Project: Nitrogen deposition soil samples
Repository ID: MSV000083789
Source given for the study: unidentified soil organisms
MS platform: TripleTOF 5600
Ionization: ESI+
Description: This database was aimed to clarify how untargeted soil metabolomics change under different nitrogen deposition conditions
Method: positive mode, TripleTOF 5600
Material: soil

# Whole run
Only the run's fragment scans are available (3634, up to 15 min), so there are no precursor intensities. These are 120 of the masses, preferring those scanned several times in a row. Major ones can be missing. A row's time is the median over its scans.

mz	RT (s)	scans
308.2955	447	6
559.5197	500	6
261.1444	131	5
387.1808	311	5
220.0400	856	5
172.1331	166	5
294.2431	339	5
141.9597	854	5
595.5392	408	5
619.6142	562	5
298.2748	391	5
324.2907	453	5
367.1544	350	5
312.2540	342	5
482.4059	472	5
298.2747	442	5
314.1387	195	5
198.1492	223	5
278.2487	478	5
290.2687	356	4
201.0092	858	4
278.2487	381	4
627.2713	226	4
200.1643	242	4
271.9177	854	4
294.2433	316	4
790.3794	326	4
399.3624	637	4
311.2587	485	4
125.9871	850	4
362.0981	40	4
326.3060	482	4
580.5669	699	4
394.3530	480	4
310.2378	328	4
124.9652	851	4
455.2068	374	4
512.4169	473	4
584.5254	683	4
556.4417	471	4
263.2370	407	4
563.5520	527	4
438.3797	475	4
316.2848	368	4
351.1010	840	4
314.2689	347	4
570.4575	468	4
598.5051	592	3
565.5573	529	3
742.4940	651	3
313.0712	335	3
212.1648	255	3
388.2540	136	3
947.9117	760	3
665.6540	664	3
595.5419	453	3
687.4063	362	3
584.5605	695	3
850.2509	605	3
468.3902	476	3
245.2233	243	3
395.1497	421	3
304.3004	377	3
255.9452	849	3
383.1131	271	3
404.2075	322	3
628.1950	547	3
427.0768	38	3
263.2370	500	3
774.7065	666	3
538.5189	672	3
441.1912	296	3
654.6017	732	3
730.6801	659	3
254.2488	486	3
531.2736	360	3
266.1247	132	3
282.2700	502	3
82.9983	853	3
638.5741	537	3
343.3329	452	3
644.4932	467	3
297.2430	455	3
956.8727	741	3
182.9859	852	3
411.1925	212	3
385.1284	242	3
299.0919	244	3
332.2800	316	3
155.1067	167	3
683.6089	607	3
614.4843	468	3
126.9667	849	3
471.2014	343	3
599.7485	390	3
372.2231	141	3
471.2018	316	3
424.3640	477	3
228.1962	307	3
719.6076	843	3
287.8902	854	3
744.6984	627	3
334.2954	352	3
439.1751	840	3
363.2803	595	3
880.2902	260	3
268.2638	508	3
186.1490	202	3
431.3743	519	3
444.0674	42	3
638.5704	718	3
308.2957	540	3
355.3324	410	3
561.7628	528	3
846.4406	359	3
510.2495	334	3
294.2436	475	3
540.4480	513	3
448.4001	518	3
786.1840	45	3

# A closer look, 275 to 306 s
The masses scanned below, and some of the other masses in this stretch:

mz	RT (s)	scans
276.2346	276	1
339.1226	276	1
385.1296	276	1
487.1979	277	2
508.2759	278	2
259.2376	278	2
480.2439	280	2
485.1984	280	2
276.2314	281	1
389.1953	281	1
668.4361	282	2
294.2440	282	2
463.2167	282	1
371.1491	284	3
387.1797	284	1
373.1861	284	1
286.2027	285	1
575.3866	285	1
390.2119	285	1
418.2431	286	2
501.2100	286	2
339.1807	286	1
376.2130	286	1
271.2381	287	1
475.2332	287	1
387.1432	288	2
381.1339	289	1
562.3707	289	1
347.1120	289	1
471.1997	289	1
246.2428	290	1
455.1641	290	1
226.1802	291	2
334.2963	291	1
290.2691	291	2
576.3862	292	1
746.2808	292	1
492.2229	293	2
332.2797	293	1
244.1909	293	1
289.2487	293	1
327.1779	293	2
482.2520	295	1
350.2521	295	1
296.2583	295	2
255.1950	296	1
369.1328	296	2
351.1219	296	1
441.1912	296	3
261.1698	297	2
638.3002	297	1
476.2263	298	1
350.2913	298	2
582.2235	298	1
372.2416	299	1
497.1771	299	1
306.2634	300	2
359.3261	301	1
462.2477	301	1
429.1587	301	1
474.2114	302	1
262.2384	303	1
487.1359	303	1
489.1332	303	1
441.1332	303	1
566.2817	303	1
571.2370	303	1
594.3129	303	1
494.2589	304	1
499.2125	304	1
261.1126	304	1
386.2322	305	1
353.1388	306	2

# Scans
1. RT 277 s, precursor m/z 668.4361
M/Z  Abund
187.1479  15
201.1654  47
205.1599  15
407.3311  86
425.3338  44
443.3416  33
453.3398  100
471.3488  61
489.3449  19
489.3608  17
The ion is C36H62NO10+. Estimated probability 0.99. Likely class: Prenol lipids.
Fragment ions:
  187.1479 = C14H19+
  201.1654 = C15H21+
  205.1599 = C14H21O+
  453.3398 = C23H49O8+
  471.3488 = C30H47O4+
  489.3449 = C26H49O8+
  489.3608 = C30H49O5+

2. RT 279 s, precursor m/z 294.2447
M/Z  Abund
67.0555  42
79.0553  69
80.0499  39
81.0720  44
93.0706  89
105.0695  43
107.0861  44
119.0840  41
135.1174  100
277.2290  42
The ion is C18H32NO2+. Estimated probability 0.97.
Fragment ions:
  67.0555 = C5H7+
  79.0553 = C6H7+
  80.0499 = C5H6N+
  93.0706 = C7H9+
  105.0695 = C8H9+
  107.0861 = C8H11+
  135.1174 = C10H15+

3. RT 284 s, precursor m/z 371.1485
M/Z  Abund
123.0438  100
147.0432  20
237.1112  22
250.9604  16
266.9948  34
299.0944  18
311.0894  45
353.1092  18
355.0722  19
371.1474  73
Best ion formula, uncertain: C21H23O6+. Estimated probability 0.57.
Fragment ions:
  123.0438 = C7H7O2+
  147.0432 = C9H7O2+
  237.1112 = C13H17O4+
  299.0944 = C17H15O5+ (loss of C4H8O)
  311.0894 = C18H15O5+ (loss of C3H8O)
  371.1474 = precursor

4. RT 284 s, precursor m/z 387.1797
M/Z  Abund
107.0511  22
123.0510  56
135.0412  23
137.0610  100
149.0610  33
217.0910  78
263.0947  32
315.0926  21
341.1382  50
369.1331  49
Best ion formula, uncertain: C22H27O6+.

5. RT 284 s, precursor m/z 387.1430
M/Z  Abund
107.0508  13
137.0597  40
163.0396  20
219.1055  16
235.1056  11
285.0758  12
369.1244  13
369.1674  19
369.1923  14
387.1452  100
The ion is C21H23O7+. A better scan would help confirm this.

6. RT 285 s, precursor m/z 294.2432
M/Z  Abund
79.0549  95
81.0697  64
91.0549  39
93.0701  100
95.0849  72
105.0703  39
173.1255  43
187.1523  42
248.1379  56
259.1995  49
The ion is C18H32NO2+. Estimated probability 0.97.
Fragment ions:
  79.0549 = C6H7+
  81.0697 = C6H9+
  91.0549 = C7H7+
  93.0701 = C7H9+
  95.0849 = C7H11+
  105.0703 = C8H9+

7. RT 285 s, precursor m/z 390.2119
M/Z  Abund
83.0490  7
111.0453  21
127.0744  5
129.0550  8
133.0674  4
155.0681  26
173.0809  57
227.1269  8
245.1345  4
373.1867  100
C18H32NO8+; most likely C18H28O8 as [M+NH4]+. No structure assigned. Estimated probability 0.99. Likely class: Carboxylic acids and derivatives.
Possible structures for C18H28O8 [M+NH4]+ (probability):
  O=C1CCCCC(=O)OCCOC(=O)CCCCC(=O)OCCCCO1 (in silico) 0.11
  something else 0.89
Fragment ions:
  83.0490 = C5H7O+
  111.0453 = C6H7O2+
  127.0744 = C7H11O2+
  129.0550 = C6H9O3+
  173.0809 = C8H13O4+
  227.1269 = C12H19O4+
  373.1867 = C18H29O8+ (loss of NH3)

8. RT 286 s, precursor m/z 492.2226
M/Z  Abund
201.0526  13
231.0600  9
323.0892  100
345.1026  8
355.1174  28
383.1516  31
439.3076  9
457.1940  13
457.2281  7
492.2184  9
The ion is C25H34NO9+. A better scan would help confirm this. Some main peaks are unassigned, so the spectrum may be mixed.

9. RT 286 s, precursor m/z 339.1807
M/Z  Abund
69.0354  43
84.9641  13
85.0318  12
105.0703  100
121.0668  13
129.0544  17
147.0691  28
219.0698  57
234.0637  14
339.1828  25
Small ions: 105.0703 C8H9+.

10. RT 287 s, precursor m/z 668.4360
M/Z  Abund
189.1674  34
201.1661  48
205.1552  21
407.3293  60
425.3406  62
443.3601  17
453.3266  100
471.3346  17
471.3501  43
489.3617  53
Best ion formula, uncertain: C36H62NO10+. Estimated probability 0.88.
Fragment ions:
  201.1661 = C15H21+
  425.3406 = C29H45O2+
  471.3346 = C26H47O7+
  471.3501 = C30H47O4+

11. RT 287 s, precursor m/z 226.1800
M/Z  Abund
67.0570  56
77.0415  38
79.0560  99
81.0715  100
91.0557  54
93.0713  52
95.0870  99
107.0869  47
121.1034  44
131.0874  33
The ion is C13H24NO2+. A better scan would help confirm this. Some main peaks are unassigned, so the spectrum may be mixed.

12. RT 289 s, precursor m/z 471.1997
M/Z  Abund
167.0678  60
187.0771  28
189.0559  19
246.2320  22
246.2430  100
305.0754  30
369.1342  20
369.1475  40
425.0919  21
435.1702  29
Best ion formula, uncertain: C24H32NaO8+.

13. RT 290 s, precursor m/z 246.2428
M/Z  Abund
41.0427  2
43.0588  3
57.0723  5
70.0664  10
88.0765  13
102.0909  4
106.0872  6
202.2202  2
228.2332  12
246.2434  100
The ion is C14H32NO2+. Estimated probability 1.00.
Fragment ions:
  228.2332 = C14H30NO+ (loss of H2O)
  246.2434 = precursor

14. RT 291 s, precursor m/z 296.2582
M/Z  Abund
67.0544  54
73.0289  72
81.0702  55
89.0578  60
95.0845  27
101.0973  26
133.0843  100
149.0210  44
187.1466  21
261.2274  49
Best ion formula, uncertain: C18H34NO2+. A better scan would help confirm this. Some main peaks are unassigned, so the spectrum may be mixed.

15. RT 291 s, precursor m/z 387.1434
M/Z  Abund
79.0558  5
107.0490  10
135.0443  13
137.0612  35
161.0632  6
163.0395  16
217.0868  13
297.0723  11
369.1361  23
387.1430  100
C21H23O7+; most likely C21H22O7 as [M+H]+. No structure assigned. Estimated probability 0.81.
Fragment ions:
  79.0558 = C6H7+
  107.0490 = C7H7O+
  135.0443 = C8H7O2+
  137.0612 = C8H9O2+
  163.0395 = C9H7O3+
  217.0868 = C13H13O3+
  369.1361 = C21H21O6+ (loss of H2O)
  387.1430 = precursor

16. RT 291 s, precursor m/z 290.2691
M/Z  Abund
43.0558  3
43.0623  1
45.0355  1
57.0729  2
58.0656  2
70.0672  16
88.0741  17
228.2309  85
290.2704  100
[M+H]+ of C16H35NO3; a weak lead is 2-[decyl-[2-(2-hydroxyethoxy)ethyl]amino]ethanol, CCCCCCCCCCN(CCO)CCOCCO or something close to it. Estimated probability 0.68. Likely class: Organonitrogen compounds.
Fragment ions:
  228.2309 = C14H30NO+ (loss of C2H6O2)
  290.2704 = precursor

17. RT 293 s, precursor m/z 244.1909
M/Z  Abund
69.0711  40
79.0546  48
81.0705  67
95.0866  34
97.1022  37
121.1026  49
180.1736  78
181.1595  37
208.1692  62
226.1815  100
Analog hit: Brassylic acid | O=C(O)CCCCCCCCCCCC(=O)O | [M+H]+ | delta -0.9840 | +HN -O. That gives C13H25NO3 ([M+H]+). The link is tentative.
Fragment ions:
  69.0711 = C5H9+
  79.0546 = C6H7+
  81.0705 = C6H9+
  95.0866 = C7H11+
  97.1022 = C7H13+
  121.1026 = C9H13+
  180.1736 = C12H22N+ (loss of CH2O2 + H2O)
  181.1595 = C12H21O+ (loss of CH5NO2)
  208.1692 = C13H22NO+ (loss of 2 H2O)
  226.1815 = C13H24NO2+ (loss of H2O)

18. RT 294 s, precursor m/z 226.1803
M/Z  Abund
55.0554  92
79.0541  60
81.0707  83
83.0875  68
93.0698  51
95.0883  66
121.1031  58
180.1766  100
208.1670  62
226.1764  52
Appears at about the same time as scan 17, and the two masses fit one molecule, C13H25NO3, as [M+H]+ there and [M+H-H2O]+ here. So this ion is probably C13H24NO2+.
Fragment ions:
  55.0554 = C4H7+
  79.0541 = C6H7+
  81.0707 = C6H9+
  93.0698 = C7H9+
  180.1766 = C12H22N+ (loss of CH2O2)

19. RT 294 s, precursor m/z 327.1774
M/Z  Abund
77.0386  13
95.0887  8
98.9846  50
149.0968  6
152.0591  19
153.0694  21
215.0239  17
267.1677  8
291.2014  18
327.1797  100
Best ion formula, uncertain: C15H28NaO6+. Another ion of the same compound would help confirm this. Estimated probability 0.81.
Fragment ions:
  77.0386 = C6H5+
  149.0968 = C10H13O+
  153.0694 = C12H9+
  327.1797 = precursor

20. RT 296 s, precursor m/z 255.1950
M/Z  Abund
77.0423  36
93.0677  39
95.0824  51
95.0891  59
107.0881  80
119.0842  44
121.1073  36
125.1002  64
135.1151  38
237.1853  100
Best ion formula, uncertain: C15H27O3+. Some main peaks are unassigned, so the spectrum may be mixed.

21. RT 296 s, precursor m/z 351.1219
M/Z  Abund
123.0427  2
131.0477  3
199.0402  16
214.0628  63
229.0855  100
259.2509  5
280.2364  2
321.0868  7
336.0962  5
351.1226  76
Candidate ion formulas, none certain: C15H20N4O4P+, score 0.08.

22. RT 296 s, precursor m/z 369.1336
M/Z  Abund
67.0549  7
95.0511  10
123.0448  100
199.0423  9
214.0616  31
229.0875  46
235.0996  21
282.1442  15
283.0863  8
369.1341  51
Best ion formula, uncertain: C21H21O6+. Another ion of the same compound would help confirm this. Estimated probability 0.67.
Fragment ions:
  67.0549 = C5H7+
  123.0448 = C7H7O2+
  229.0875 = C14H13O3+
  369.1341 = precursor

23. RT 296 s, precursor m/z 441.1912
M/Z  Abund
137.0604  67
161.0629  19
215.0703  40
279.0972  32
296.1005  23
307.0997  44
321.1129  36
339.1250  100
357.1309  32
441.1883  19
C25H29O7+; most likely C25H28O7 as [M+H]+. No structure assigned. A better scan would help confirm this. Estimated probability 0.77.
Possible structures for C25H28O7 [M+H]+ (probability):
  COc1cc(C2Oc3c(OC)cc(C=CC=O)cc3C2COC(=O)CC(C)C)ccc1O 0.36
  something else 0.64
Fragment ions:
  137.0604 = C8H9O2+
  215.0703 = C13H11O3+
  307.0997 = C19H15O4+
  321.1129 = C20H17O4+
  339.1250 = C20H19O5+
  357.1309 = C20H21O6+ (loss of C5H8O)
  441.1883 = precursor

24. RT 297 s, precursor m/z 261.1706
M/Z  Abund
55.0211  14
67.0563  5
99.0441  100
Best ion formula, uncertain: C13H25O5+. Estimated probability 0.77.
Possible structures for C13H24O5 [M+H]+ (probability):
  2-(2-butoxy-2-ethoxyethoxy)ethyl prop-2-enoate, C=CC(=O)OCCOCC(OCC)OCCCC 0.14
  2-(4-propoxybutoxymethoxy)ethyl prop-2-enoate, C=CC(=O)OCCOCOCCCCOCCC 0.05
  2-[2-(1-butoxyethoxy)ethoxy]ethyl prop-2-enoate, C=CC(=O)OCCOCCOC(C)OCCCC 0.03
  something else 0.78
Fragment ions:
  99.0441 = C5H7O2+

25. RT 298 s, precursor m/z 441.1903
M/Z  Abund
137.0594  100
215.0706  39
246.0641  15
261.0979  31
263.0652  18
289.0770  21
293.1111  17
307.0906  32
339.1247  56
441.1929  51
Best ion formula, uncertain: C25H29O7+. Estimated probability 0.51.
Possible structures for C25H28O7 [M+H]+ (probability):
  COc1cc(C2Oc3c(OC)cc(C=CC=O)cc3C2COC(=O)CC(C)C)ccc1O 0.44
  something else 0.56
Fragment ions:
  137.0594 = C8H9O2+
  215.0706 = C13H11O3+
  261.0979 = C11H17O7+
  339.1247 = C20H19O5+
  441.1929 = precursor

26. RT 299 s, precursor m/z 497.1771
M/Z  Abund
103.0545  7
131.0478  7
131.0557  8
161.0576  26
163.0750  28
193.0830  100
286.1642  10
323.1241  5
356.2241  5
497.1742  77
C25H30NaO9+; most likely C25H30O9 as [M+Na]+. No structure assigned. Estimated probability 0.98.
Possible structures for C25H30O9 [M+Na]+ (probability):
  COc1cc(C(OC)C(COC(C)=O)Oc2ccc(C=CCOC(C)=O)cc2OC)ccc1O (in silico) 0.06
  COCC=Cc1ccc(OC(COC(C)=O)C(OC(C)=O)c2ccc(O)c(OC)c2)c(OC)c1 (in silico) 0.03
  COc1ccc(C(OC(C)=O)C(COC(C)=O)Oc2ccc(C(C)OC(C)=O)cc2)cc1OC 0.03
  something else 0.88
Fragment ions:
  103.0545 = C8H7+
  131.0478 = C7H8NaO+
  161.0576 = C8H10NaO2+
  163.0750 = C10H11O2+
  193.0830 = C9H14NaO3+
  323.1241 = C18H20NaO4+
  497.1742 = precursor

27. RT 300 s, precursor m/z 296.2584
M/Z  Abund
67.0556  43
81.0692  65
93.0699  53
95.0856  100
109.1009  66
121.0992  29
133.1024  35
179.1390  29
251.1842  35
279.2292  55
A weak lead: FA 18:3, C18H30O2, [M+NH4]+. Estimated probability 0.69.
Fragment ions:
  67.0556 = C5H7+
  81.0692 = C6H9+
  93.0699 = C7H9+
  95.0856 = C7H11+
  109.1009 = C8H13+
  133.1024 = C10H13+

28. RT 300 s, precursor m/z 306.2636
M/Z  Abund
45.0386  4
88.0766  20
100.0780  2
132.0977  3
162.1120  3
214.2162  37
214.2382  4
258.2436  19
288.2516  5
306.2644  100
Best ion formula, uncertain: C16H36NO4+. Estimated probability 0.89.
Possible structures for C16H35NO4 [M+H]+ (probability):
  3-[decyl(2,3-dihydroxypropyl)amino]propane-1,2-diol, CCCCCCCCCCN(CC(O)CO)CC(O)CO 0.09
  CCCCCCCCCC[N+]([O-])(CCO)CCOCCO (in silico) 0.06
  something else 0.85
Fragment ions:
  88.0766 = C4H10NO+
  162.1120 = C7H16NO3+
  214.2162 = C13H28NO+ (loss of C3H8O3)
  258.2436 = C15H32NO2+ (loss of CH4O2)
  288.2516 = C16H34NO3+ (loss of H2O)
  306.2644 = precursor

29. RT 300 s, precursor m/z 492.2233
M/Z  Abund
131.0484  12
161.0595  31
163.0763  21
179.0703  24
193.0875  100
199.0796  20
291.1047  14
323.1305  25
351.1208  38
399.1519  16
C25H34NO9+; most likely C25H30O9 as [M+NH4]+. No structure assigned. Estimated probability 0.95.
Possible structures for C25H30O9 [M+NH4]+ (probability):
  COCC=Cc1ccc(OC(COC(C)=O)C(OC(C)=O)c2ccc(O)c(OC)c2)c(OC)c1 (in silico) 0.09
  COc1cc(C(OC)C(COC(C)=O)Oc2ccc(C=CCOC(C)=O)cc2OC)ccc1O (in silico) 0.08
  something else 0.83
Fragment ions:
  131.0484 = C9H7O+
  161.0595 = C10H9O2+
  163.0763 = C10H11O2+
  179.0703 = C10H11O3+
  193.0875 = C11H13O3+

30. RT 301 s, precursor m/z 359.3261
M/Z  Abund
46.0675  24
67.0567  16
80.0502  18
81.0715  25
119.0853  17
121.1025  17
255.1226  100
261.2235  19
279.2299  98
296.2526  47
Small ions: 121.1025 C9H13+, 81.0715 C6H9+, 80.0502 C5H6N+.

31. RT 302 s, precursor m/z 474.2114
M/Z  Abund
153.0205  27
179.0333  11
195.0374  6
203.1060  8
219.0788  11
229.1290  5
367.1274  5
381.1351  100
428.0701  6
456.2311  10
The ion is C25H32NO8+. Another ion of the same compound would help confirm this. Estimated probability 0.91.
Fragment ions:
  179.0333 = C9H7O4+
  203.1060 = C13H15O2+
  219.0788 = C16H11O+
  381.1351 = C22H21O6+

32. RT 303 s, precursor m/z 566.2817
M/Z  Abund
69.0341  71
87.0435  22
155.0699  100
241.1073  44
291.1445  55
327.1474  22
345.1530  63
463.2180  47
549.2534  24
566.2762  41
C25H44NO13+; most likely C25H40O13 as [M+NH4]+. No structure assigned. Estimated probability 0.93.
Possible structures for C25H40O13 [M+NH4]+ (probability):
  COC(=O)CC(C)OC(=O)CC(C)OC(=O)CC(C)OC(=O)CC(C)OC(=O)CC(C)OC(=O)CC(C)O (in silico) 0.19
  something else 0.81
Fragment ions:
  69.0341 = C4H5O+
  87.0435 = C4H7O2+
  155.0699 = C8H11O3+
  241.1073 = C12H17O5+
  291.1445 = C13H23O7+
  327.1474 = C16H23O7+
  345.1530 = C16H25O8+
  463.2180 = C21H35O11+
  549.2534 = C25H41O13+ (loss of NH3)
  566.2762 = precursor

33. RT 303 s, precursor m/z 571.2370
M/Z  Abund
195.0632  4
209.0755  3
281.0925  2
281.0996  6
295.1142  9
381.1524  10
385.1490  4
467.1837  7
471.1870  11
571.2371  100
Comes out with scan 32, and the two masses fit one molecule, C25H40O13, as [M+NH4]+ there and [M+Na]+ here. That would make the ion C25H40NaO13+.
Possible structures for C25H40O13 [M+Na]+ (probability):
  COC(=O)CC(C)OC(=O)CC(C)OC(=O)CC(C)OC(=O)CC(C)OC(=O)CC(C)OC(=O)CC(C)O (in silico) 0.18
  CCC(O)C(=O)OC(CC)C(=O)OC(CC)C(=O)OC(CC)C(=O)OC(CC)C(=O)OC(CC)C(=O)OC 0.04
  something else 0.78
Fragment ions:
  195.0632 = C8H12NaO4+
  281.0996 = C12H18NaO6+
  571.2371 = precursor

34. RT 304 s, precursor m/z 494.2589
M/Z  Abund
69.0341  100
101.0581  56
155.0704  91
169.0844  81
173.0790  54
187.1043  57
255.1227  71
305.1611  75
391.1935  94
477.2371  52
C22H40NO11+; most likely C22H36O11 as [M+NH4]+. No structure assigned. A better scan would help confirm this. Estimated probability 0.85.
Fragment ions:
  69.0341 = C4H5O+
  155.0704 = C8H11O3+
  255.1227 = C13H19O5+
  305.1611 = C14H25O7+
  391.1935 = C18H31O9+
  477.2371 = C22H37O11+ (loss of NH3)

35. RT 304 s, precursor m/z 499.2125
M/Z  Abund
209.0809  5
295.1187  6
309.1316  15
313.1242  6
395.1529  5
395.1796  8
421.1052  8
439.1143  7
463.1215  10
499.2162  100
Appears at about the same time as scan 34, and the two masses fit one molecule, C22H36O11, as [M+NH4]+ there and [M+Na]+ here. So this ion is probably C22H36NaO11+.
Fragment ions:
  313.1242 = C13H22NaO7+
  499.2162 = precursor

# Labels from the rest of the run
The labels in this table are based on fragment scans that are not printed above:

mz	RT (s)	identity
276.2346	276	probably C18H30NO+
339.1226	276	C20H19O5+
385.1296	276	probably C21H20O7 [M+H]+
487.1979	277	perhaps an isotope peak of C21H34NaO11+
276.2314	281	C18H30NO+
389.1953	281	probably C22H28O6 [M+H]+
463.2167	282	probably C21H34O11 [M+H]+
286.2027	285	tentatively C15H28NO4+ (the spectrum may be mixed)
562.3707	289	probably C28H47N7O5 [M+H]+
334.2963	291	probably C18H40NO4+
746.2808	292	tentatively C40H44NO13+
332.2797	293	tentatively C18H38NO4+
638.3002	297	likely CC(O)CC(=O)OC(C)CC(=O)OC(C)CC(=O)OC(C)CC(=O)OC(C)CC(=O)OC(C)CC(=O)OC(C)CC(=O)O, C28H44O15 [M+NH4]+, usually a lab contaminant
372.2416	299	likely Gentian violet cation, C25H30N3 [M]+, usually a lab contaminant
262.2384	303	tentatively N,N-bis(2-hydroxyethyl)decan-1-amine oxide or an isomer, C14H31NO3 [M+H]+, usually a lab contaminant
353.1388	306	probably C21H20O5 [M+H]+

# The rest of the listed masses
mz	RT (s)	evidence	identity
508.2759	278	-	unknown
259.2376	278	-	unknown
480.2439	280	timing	probably [M+NH4]+ of the molecule that gives 463.2167 (C21H34O11)
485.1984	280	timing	probably [M+Na]+ of the molecule that gives 463.2167 (C21H34O11)
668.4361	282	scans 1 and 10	C36H62NO10+
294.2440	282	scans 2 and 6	C18H32NO2+
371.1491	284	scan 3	tentatively C21H23O6+
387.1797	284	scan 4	tentatively C22H27O6+
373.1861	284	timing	probably [M+H]+ of the molecule that gives 390.2119 (C18H28O8)
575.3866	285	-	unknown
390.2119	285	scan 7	probably C18H28O8 [M+NH4]+
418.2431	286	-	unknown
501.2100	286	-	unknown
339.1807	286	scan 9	unknown
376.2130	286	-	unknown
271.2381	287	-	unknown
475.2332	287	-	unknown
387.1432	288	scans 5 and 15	probably C21H22O7 [M+H]+
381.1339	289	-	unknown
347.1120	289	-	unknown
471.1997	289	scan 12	tentatively C24H32NaO8+
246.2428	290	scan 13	C14H32NO2+
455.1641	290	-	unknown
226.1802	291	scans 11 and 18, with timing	probably [M+H-H2O]+ of the molecule that gives 244.1909 (C13H25NO3)
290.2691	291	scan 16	tentatively 2-[decyl-[2-(2-hydroxyethoxy)ethyl]amino]ethanol or an isomer, C16H35NO3 [M+H]+, usually a lab contaminant
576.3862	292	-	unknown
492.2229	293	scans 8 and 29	probably C25H30O9 [M+NH4]+
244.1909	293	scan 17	probably C13H25NO3 [M+H]+
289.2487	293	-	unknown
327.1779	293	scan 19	tentatively C15H28NaO6+
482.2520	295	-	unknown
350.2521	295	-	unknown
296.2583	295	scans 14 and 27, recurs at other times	tentatively FA 18:3, C18H30O2 [M+NH4]+ (perhaps background, or a peak's tail)
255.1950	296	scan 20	tentatively C15H27O3+ (the spectrum may be mixed)
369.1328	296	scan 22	tentatively C21H21O6+
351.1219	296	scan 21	unknown
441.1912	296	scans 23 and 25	probably C25H28O7 [M+H]+
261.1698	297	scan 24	tentatively C13H25O5+
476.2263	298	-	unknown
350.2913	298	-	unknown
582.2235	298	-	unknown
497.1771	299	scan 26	probably C25H30O9 [M+Na]+
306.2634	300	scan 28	tentatively C16H36NO4+
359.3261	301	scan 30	unknown
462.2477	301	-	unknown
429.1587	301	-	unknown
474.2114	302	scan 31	probably C25H32NO8+
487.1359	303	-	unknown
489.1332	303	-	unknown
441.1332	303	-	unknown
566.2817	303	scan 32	probably C25H40O13 [M+NH4]+
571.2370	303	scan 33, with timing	probably [M+Na]+ of the molecule that gives 566.2817 (C25H40O13)
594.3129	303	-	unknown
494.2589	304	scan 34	probably C22H36O11 [M+NH4]+
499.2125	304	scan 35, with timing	probably [M+Na]+ of the molecule that gives 494.2589 (C22H36O11)
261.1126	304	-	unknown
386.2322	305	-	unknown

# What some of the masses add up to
- At 282 s, 3 masses probably come from one molecule, C21H34O11: 463.2167 [M+H]+, 485.1984 [M+Na]+ and 480.2439 [M+NH4]+.
- At 285 s, 2 masses probably come from one molecule, C18H28O8: 390.2119 [M+NH4]+ and 373.1861 [M+H]+.
- At 293 s, 2 masses probably come from one molecule, C13H25NO3: 244.1909 [M+H]+ and 226.1802 [M+H-H2O]+.
- At 303 s, 2 masses probably come from one molecule, C25H40O13: 566.2817 [M+NH4]+ and 571.2370 [M+Na]+.
- At 304 s, 2 masses probably come from one molecule, C22H36O11: 494.2589 [M+NH4]+ and 499.2125 [M+Na]+.